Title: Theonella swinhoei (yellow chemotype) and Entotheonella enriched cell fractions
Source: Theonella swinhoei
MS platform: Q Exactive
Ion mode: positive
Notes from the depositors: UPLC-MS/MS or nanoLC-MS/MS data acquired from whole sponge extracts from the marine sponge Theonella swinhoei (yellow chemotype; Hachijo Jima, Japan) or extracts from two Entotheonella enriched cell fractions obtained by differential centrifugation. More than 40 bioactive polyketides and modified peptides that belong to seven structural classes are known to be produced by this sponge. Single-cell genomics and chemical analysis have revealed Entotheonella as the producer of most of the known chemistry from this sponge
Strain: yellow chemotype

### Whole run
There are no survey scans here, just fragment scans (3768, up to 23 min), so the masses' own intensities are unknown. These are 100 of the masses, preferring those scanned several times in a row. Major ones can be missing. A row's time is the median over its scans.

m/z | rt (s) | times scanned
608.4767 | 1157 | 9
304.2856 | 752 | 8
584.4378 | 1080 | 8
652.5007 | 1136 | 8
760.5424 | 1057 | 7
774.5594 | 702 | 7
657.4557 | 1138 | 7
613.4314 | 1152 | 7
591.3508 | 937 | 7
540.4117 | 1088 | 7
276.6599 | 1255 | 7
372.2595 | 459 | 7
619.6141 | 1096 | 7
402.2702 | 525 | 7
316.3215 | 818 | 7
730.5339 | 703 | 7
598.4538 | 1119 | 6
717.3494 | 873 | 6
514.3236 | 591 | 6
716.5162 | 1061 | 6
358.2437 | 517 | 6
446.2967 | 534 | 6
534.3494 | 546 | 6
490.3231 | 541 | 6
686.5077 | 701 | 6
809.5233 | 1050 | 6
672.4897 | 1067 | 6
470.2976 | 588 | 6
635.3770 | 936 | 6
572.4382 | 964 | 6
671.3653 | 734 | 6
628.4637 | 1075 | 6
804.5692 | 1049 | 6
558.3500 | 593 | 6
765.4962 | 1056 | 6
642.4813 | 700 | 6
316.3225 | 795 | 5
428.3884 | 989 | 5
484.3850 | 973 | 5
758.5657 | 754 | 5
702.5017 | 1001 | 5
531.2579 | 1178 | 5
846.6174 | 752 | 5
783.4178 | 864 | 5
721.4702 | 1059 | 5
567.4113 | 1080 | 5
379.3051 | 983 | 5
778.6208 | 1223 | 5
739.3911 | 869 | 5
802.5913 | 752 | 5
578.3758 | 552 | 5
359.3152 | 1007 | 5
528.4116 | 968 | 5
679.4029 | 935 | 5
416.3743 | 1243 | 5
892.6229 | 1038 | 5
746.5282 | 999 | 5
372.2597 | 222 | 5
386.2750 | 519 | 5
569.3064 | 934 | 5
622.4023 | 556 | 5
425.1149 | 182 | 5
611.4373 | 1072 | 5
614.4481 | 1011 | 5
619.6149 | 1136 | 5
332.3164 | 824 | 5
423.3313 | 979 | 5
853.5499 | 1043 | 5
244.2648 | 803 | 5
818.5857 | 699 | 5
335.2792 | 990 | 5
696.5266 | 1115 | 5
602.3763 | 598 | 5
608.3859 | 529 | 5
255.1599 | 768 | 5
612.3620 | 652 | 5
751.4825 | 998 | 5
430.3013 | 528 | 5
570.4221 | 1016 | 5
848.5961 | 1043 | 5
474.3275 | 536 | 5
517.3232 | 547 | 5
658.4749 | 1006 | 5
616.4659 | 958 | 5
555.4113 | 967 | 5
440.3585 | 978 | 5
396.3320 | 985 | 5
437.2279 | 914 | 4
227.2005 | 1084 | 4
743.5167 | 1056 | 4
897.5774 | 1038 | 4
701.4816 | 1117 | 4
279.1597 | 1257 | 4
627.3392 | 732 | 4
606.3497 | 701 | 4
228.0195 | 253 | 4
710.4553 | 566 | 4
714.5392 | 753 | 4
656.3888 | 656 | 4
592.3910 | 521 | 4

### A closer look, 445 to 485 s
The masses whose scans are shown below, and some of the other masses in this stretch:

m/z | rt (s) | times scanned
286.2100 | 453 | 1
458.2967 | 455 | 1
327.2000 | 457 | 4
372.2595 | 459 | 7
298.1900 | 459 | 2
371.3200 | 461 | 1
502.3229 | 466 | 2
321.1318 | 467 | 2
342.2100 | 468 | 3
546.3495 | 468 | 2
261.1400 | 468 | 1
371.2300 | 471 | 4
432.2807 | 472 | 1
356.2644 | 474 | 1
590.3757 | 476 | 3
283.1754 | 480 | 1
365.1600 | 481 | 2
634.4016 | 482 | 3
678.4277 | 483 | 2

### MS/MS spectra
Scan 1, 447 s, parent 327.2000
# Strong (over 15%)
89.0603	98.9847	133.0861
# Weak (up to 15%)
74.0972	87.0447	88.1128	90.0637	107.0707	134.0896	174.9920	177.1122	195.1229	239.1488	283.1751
C14H30O8, seen as [M+H]+; assigned to heptaethylene glycol, OCCOCCOCCOCCOCCOCCOCCO. (p = 0.96). Likely class: Organooxygen compounds.
Peak assignments:
- 283.1751 C12H27O7+ (C2H4O lost)
- 177.1122 C8H17O4+ (C6H14O4 lost)
- 107.0707 C4H11O3+
- 89.0603 C4H9O2+
Structure candidates for C14H30O8 [M+H]+, most likely first:
- heptaethylene glycol, OCCOCCOCCOCCOCCOCCOCCO 0.96
- other 0.04

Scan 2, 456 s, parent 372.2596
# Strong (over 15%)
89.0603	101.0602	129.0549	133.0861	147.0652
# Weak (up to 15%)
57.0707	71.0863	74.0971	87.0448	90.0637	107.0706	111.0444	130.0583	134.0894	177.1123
Ion C16H38NO8+, likely [M+NH4]+ of C16H34O8; structure open. A better scan would help confirm this. (p = 0.71).
Peak assignments:
- 177.1123 C8H17O4+
- 147.0652 C6H11O4+
- 129.0549 C6H9O3+
- 111.0444 C6H7O2+
- 107.0706 C4H11O3+
- 101.0602 C5H9O2+
- 89.0603 C4H9O2+
- 71.0863 C5H11+
- 57.0707 C4H9+

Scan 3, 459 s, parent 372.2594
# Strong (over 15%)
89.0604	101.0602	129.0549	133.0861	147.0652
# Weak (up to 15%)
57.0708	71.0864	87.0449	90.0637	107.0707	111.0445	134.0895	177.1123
Ion C16H38NO8+, likely [M+NH4]+ of C16H34O8; structure open. A better scan would help confirm this. (p = 0.71).
Peak assignments:
- 177.1123 C8H17O4+
- 147.0652 C6H11O4+
- 129.0549 C6H9O3+
- 111.0445 C6H7O2+
- 101.0602 C5H9O2+
- 89.0604 C4H9O2+
- 71.0864 C5H11+
- 57.0708 C4H9+

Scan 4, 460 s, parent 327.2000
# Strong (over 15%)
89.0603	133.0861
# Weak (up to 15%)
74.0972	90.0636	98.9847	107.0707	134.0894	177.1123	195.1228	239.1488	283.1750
C14H30O8, seen as [M+H]+; assigned to heptaethylene glycol, OCCOCCOCCOCCOCCOCCOCCO. (p = 0.98). Likely class: Organooxygen compounds.
Peak assignments:
- 283.1750 C12H27O7+ (C2H4O lost)
- 177.1123 C8H17O4+ (C6H14O4 lost)
- 89.0603 C4H9O2+
Structure candidates for C14H30O8 [M+H]+, most likely first:
- heptaethylene glycol, OCCOCCOCCOCCOCCOCCOCCO 0.98
- other 0.02

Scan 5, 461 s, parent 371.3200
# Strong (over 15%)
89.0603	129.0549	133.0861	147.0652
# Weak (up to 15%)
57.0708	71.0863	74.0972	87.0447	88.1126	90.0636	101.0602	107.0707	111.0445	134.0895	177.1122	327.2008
Small ions: 111.0445 C6H7O2+, 101.0602 C5H9O2+, 89.0603 C4H9O2+, 71.0863 C5H11+. Possible markers: 89.0603 (polyethylene glycol unit). No confident formula. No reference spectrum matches.

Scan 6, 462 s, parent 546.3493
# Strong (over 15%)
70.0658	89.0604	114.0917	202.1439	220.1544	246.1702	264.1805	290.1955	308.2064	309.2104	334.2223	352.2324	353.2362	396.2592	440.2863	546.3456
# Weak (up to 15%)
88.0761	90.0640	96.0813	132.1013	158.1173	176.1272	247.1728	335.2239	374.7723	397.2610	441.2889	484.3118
Ion C24H52NO12+, likely [M+H]+ of C24H51NO12; structure open. (p = 0.78).
Peak assignments:
- 546.3456 precursor
- 484.3118 C22H46NO10+ (C2H6O2 lost)
- 440.2863 C20H42NO9+ (C4H10O3 lost)
- 396.2592 C18H38NO8+ (C6H14O4 lost)
- 352.2324 C16H34NO7+ (C8H18O5 lost)
- 308.2064 C14H30NO6+
- 264.1805 C12H26NO5+
- 246.1702 C12H24NO4+
- 220.1544 C10H22NO4+
- 202.1439 C10H20NO3+
- 158.1173 C8H16NO2+
- 114.0917 C6H12NO+
- 96.0813 C6H10N+
- 89.0604 C4H9O2+
- 88.0761 C4H10NO+
- 70.0658 C4H8N+
Structure candidates for C24H51NO12 [M+H]+, most likely first:
- OCCOCCOCCOCCOCCOCCNCCOCCOCCOCCOCCOCCO 0.16
- OCCOCCOCCOCCNCCOCCOCCOCCOCCOCCOCCOCCO 0.08
- OCCOCCOCCOCCOCCNCCOCCOCCOCCOCCOCCOCCO 0.04
- other 0.72

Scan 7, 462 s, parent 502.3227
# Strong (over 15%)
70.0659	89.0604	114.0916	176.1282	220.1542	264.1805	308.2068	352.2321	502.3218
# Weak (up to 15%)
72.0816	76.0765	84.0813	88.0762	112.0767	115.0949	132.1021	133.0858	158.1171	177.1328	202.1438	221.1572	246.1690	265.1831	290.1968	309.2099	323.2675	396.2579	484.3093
Ion C22H48NO11+, likely [M+H]+ of C22H47NO11; structure open. (p = 0.93).
Peak assignments:
- 502.3218 precursor
- 308.2068 C14H30NO6+ (C8H18O5 lost)
- 264.1805 C12H26NO5+
- 220.1542 C10H22NO4+
- 176.1282 C8H18NO3+
- 132.1021 C6H14NO2+
- 114.0916 C6H12NO+
- 89.0604 C4H9O2+
- 88.0762 C4H10NO+
- 72.0816 C4H10N+
- 70.0659 C4H8N+
Structure candidates for C22H47NO11 [M+H]+, most likely first:
- OCCOCCOCCOCCOCCNCCOCCOCCOCCOCCOCCO 0.08
- OCCOCCOCCOCCNCCOCCOCCOCCOCCOCCOCCO 0.06
- OCCOCCOCCOCCOCCN(CCO)CCOCCOCCOCCOCCO (in silico) 0.03
- other 0.83

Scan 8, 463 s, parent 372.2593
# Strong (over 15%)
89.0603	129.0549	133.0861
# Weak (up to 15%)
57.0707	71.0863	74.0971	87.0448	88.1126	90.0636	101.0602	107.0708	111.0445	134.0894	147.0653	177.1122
Ion C16H38NO8+, likely [M+NH4]+ of C16H34O8; structure open. A better scan would help confirm this. (p = 0.70).
Peak assignments:
- 177.1122 C8H17O4+
- 147.0653 C6H11O4+
- 129.0549 C6H9O3+
- 111.0445 C6H7O2+
- 107.0708 C4H11O3+
- 101.0602 C5H9O2+
- 89.0603 C4H9O2+
- 71.0863 C5H11+
- 57.0707 C4H9+

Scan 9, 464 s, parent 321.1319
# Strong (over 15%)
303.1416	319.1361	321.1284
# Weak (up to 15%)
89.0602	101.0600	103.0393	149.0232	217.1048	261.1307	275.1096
Ion formula probably C12H26KO7+. Another ion of the same compound would help confirm this. Much of the strong signal is not assigned to this ion.

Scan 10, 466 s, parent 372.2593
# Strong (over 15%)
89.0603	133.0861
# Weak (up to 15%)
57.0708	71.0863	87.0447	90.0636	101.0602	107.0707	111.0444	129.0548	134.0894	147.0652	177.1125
Ion formula probably C16H38NO8+. A better scan would help confirm this. (p = 0.73).
Peak assignments:
- 177.1125 C8H17O4+
- 147.0652 C6H11O4+
- 129.0548 C6H9O3+
- 111.0444 C6H7O2+
- 107.0707 C4H11O3+
- 101.0602 C5H9O2+
- 89.0603 C4H9O2+
- 71.0863 C5H11+

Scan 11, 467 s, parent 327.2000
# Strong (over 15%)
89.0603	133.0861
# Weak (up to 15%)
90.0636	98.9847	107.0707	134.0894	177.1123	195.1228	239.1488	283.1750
C14H30O8, seen as [M+H]+; assigned to heptaethylene glycol, OCCOCCOCCOCCOCCOCCOCCO. (p = 0.98). Likely class: Organooxygen compounds.
Peak assignments:
- 283.1750 C12H27O7+ (C2H4O lost)
- 177.1123 C8H17O4+ (C6H14O4 lost)
- 89.0603 C4H9O2+
Structure candidates for C14H30O8 [M+H]+, most likely first:
- heptaethylene glycol, OCCOCCOCCOCCOCCOCCOCCO 0.98
- other 0.02

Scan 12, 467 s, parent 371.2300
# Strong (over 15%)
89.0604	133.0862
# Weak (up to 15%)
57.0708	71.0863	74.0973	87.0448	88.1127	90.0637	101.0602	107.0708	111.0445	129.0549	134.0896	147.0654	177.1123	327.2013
[M+H]+ of C16H34O9, probably Octaethylene glycol, OCCOCCOCCOCCOCCOCCOCCOCCO. (p = 0.72). Likely class: Organooxygen compounds.
Peak assignments:
- 327.2013 C14H31O8+ (C2H4O lost)
- 177.1123 C8H17O4+ (C8H18O5 lost)
- 147.0654 C6H11O4+
- 129.0549 C6H9O3+
- 111.0445 C6H7O2+
- 101.0602 C5H9O2+
- 89.0604 C4H9O2+
Structure candidates for C16H34O9 [M+H]+, most likely first:
- Octaethylene glycol, OCCOCCOCCOCCOCCOCCOCCOCCO 0.72
- other 0.28

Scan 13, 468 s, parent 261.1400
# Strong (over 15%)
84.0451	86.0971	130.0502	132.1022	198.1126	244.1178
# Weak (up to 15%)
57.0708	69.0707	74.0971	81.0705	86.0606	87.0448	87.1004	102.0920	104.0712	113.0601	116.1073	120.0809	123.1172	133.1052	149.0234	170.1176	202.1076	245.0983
Small ions: 123.1172 C9H15+, 102.0920 C5H12NO+, 86.0971 C5H12N+, 84.0451 C4H6NO+, 81.0705 C6H9+, 74.0971 C4H12N+. Possible markers: 86.0971 (leucine or isoleucine immonium), 84.0451 (glutamate or glutamine fragment). No confident formula. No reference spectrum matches.

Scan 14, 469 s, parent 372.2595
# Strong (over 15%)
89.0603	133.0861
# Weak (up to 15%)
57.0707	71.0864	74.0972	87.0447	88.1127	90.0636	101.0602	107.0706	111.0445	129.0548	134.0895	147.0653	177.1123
Ion C16H38NO8+, likely [M+NH4]+ of C16H34O8; structure open. A better scan would help confirm this. (p = 0.71).
Peak assignments:
- 177.1123 C8H17O4+
- 147.0653 C6H11O4+
- 129.0548 C6H9O3+
- 111.0445 C6H7O2+
- 101.0602 C5H9O2+
- 89.0603 C4H9O2+
- 71.0864 C5H11+

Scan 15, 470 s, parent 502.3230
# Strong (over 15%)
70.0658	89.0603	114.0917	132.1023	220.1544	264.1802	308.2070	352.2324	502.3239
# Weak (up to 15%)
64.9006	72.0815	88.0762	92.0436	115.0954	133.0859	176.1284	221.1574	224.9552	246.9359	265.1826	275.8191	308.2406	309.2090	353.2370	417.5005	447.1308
Ion formula probably C22H48NO11+. (p = 0.63).
Peak assignments:
- 502.3239 precursor
- 352.2324 C16H34NO7+ (C6H14O4 lost)
- 308.2070 C14H30NO6+ (C8H18O5 lost)
- 264.1802 C12H26NO5+
- 220.1544 C10H22NO4+
- 176.1284 C8H18NO3+
- 132.1023 C6H14NO2+
- 114.0917 C6H12NO+
- 89.0603 C4H9O2+
- 88.0762 C4H10NO+
- 72.0815 C4H10N+
- 70.0658 C4H8N+
Structure candidates for C22H47NO11 [M+H]+, most likely first:
- OCCOCCOCCOCCNCCOCCOCCOCCOCCOCCOCCO 0.09
- OCCOCCOCCOCCOCCNCCOCCOCCOCCOCCOCCO 0.07
- OCCOCCOCCOCCOCCN(CCO)CCOCCOCCOCCOCCO (in silico) 0.03
- OCCOCCOCCOCCN(CCOCCOCCO)CCOCCOCCOCCO (in silico) 0.03
- other 0.78

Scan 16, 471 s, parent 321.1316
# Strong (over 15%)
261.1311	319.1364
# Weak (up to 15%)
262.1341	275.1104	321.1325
Ion formula probably C12H26KO7+. Another ion of the same compound would help confirm this. Much of the strong signal is not assigned to this ion.

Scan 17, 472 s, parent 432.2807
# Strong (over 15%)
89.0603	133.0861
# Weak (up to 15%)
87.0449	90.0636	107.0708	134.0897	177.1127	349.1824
[M+NH4]+ of C18H38O10: Nonaethylene glycol, OCCOCCOCCOCCOCCOCCOCCOCCOCCO, or an isomer much like it. (p = 0.91). Likely class: Organooxygen compounds.
Peak assignments:
- 177.1127 C8H17O4+
- 89.0603 C4H9O2+
- 87.0449 C4H7O2+
Structure candidates for C18H38O10 [M+NH4]+, most likely first:
- Nonaethylene glycol, OCCOCCOCCOCCOCCOCCOCCOCCOCCO 0.42
- other 0.58

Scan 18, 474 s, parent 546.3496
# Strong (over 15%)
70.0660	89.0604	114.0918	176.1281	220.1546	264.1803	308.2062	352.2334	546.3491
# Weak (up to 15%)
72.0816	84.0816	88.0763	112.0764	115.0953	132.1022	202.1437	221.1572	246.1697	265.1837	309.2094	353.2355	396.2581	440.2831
Ion C24H52NO12+, likely [M+H]+ of C24H51NO12; structure open. (p = 0.81).
Peak assignments:
- 546.3491 precursor
- 352.2334 C16H34NO7+ (C8H18O5 lost)
- 264.1803 C12H26NO5+
- 220.1546 C10H22NO4+
- 176.1281 C8H18NO3+
- 132.1022 C6H14NO2+
- 114.0918 C6H12NO+
- 89.0604 C4H9O2+
- 88.0763 C4H10NO+
- 72.0816 C4H10N+
- 70.0660 C4H8N+
Structure candidates for C24H51NO12 [M+H]+, most likely first:
- OCCOCCOCCOCCOCCOCCNCCOCCOCCOCCOCCOCCO 0.16
- OCCOCCOCCOCCNCCOCCOCCOCCOCCOCCOCCOCCO 0.08
- OCCOCCOCCOCCOCCNCCOCCOCCOCCOCCOCCOCCO 0.04
- other 0.72

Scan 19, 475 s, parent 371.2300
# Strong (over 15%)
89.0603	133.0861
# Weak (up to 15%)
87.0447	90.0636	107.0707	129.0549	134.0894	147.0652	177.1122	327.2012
[M+H]+ of C16H34O9, probably Octaethylene glycol, OCCOCCOCCOCCOCCOCCOCCOCCO. (p = 0.73). Likely class: Organooxygen compounds.
Peak assignments:
- 327.2012 C14H31O8+ (C2H4O lost)
- 177.1122 C8H17O4+ (C8H18O5 lost)
- 129.0549 C6H9O3+
- 89.0603 C4H9O2+
Structure candidates for C16H34O9 [M+H]+, most likely first:
- Octaethylene glycol, OCCOCCOCCOCCOCCOCCOCCOCCO 0.73
- other 0.27

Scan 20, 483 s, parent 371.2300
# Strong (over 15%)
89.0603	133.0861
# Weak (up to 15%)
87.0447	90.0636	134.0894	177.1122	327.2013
[M+H]+ of C16H34O9, probably Octaethylene glycol, OCCOCCOCCOCCOCCOCCOCCOCCO. (p = 0.74).
Peak assignments:
- 177.1122 C8H17O4+ (C8H18O5 lost)
- 89.0603 C4H9O2+
Structure candidates for C16H34O9 [M+H]+, most likely first:
- Octaethylene glycol, OCCOCCOCCOCCOCCOCCOCCOCCO 0.74
- other 0.26

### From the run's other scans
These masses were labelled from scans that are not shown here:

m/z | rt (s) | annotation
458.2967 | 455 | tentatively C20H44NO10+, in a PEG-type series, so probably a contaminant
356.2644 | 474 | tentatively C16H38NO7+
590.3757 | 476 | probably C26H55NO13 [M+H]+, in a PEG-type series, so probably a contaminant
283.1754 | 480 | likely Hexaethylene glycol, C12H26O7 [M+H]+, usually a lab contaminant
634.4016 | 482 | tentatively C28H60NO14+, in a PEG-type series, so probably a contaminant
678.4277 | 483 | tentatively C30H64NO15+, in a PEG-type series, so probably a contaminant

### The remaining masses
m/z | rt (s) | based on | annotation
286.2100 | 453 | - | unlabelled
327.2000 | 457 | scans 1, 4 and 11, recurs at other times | heptaethylene glycol, C14H30O8 [M+H]+, usually a lab contaminant (perhaps background, or a peak's tail)
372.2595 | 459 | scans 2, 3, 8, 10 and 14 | probably C16H34O8 [M+NH4]+
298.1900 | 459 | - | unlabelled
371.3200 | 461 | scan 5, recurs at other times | unlabelled (perhaps background, or a peak's tail)
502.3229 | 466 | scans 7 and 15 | probably C22H47NO11 [M+H]+, in a PEG-type series, so probably a contaminant
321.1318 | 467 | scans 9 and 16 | tentatively C12H26KO7+ (the spectrum may be mixed)
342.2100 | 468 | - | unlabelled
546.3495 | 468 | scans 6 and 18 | probably C24H51NO12 [M+H]+, in a PEG-type series, so probably a contaminant
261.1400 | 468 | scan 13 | unlabelled
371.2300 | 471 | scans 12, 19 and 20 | likely Octaethylene glycol, C16H34O9 [M+H]+, usually a lab contaminant
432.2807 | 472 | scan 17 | Nonaethylene glycol or an isomer, C18H38O10 [M+NH4]+, usually a lab contaminant
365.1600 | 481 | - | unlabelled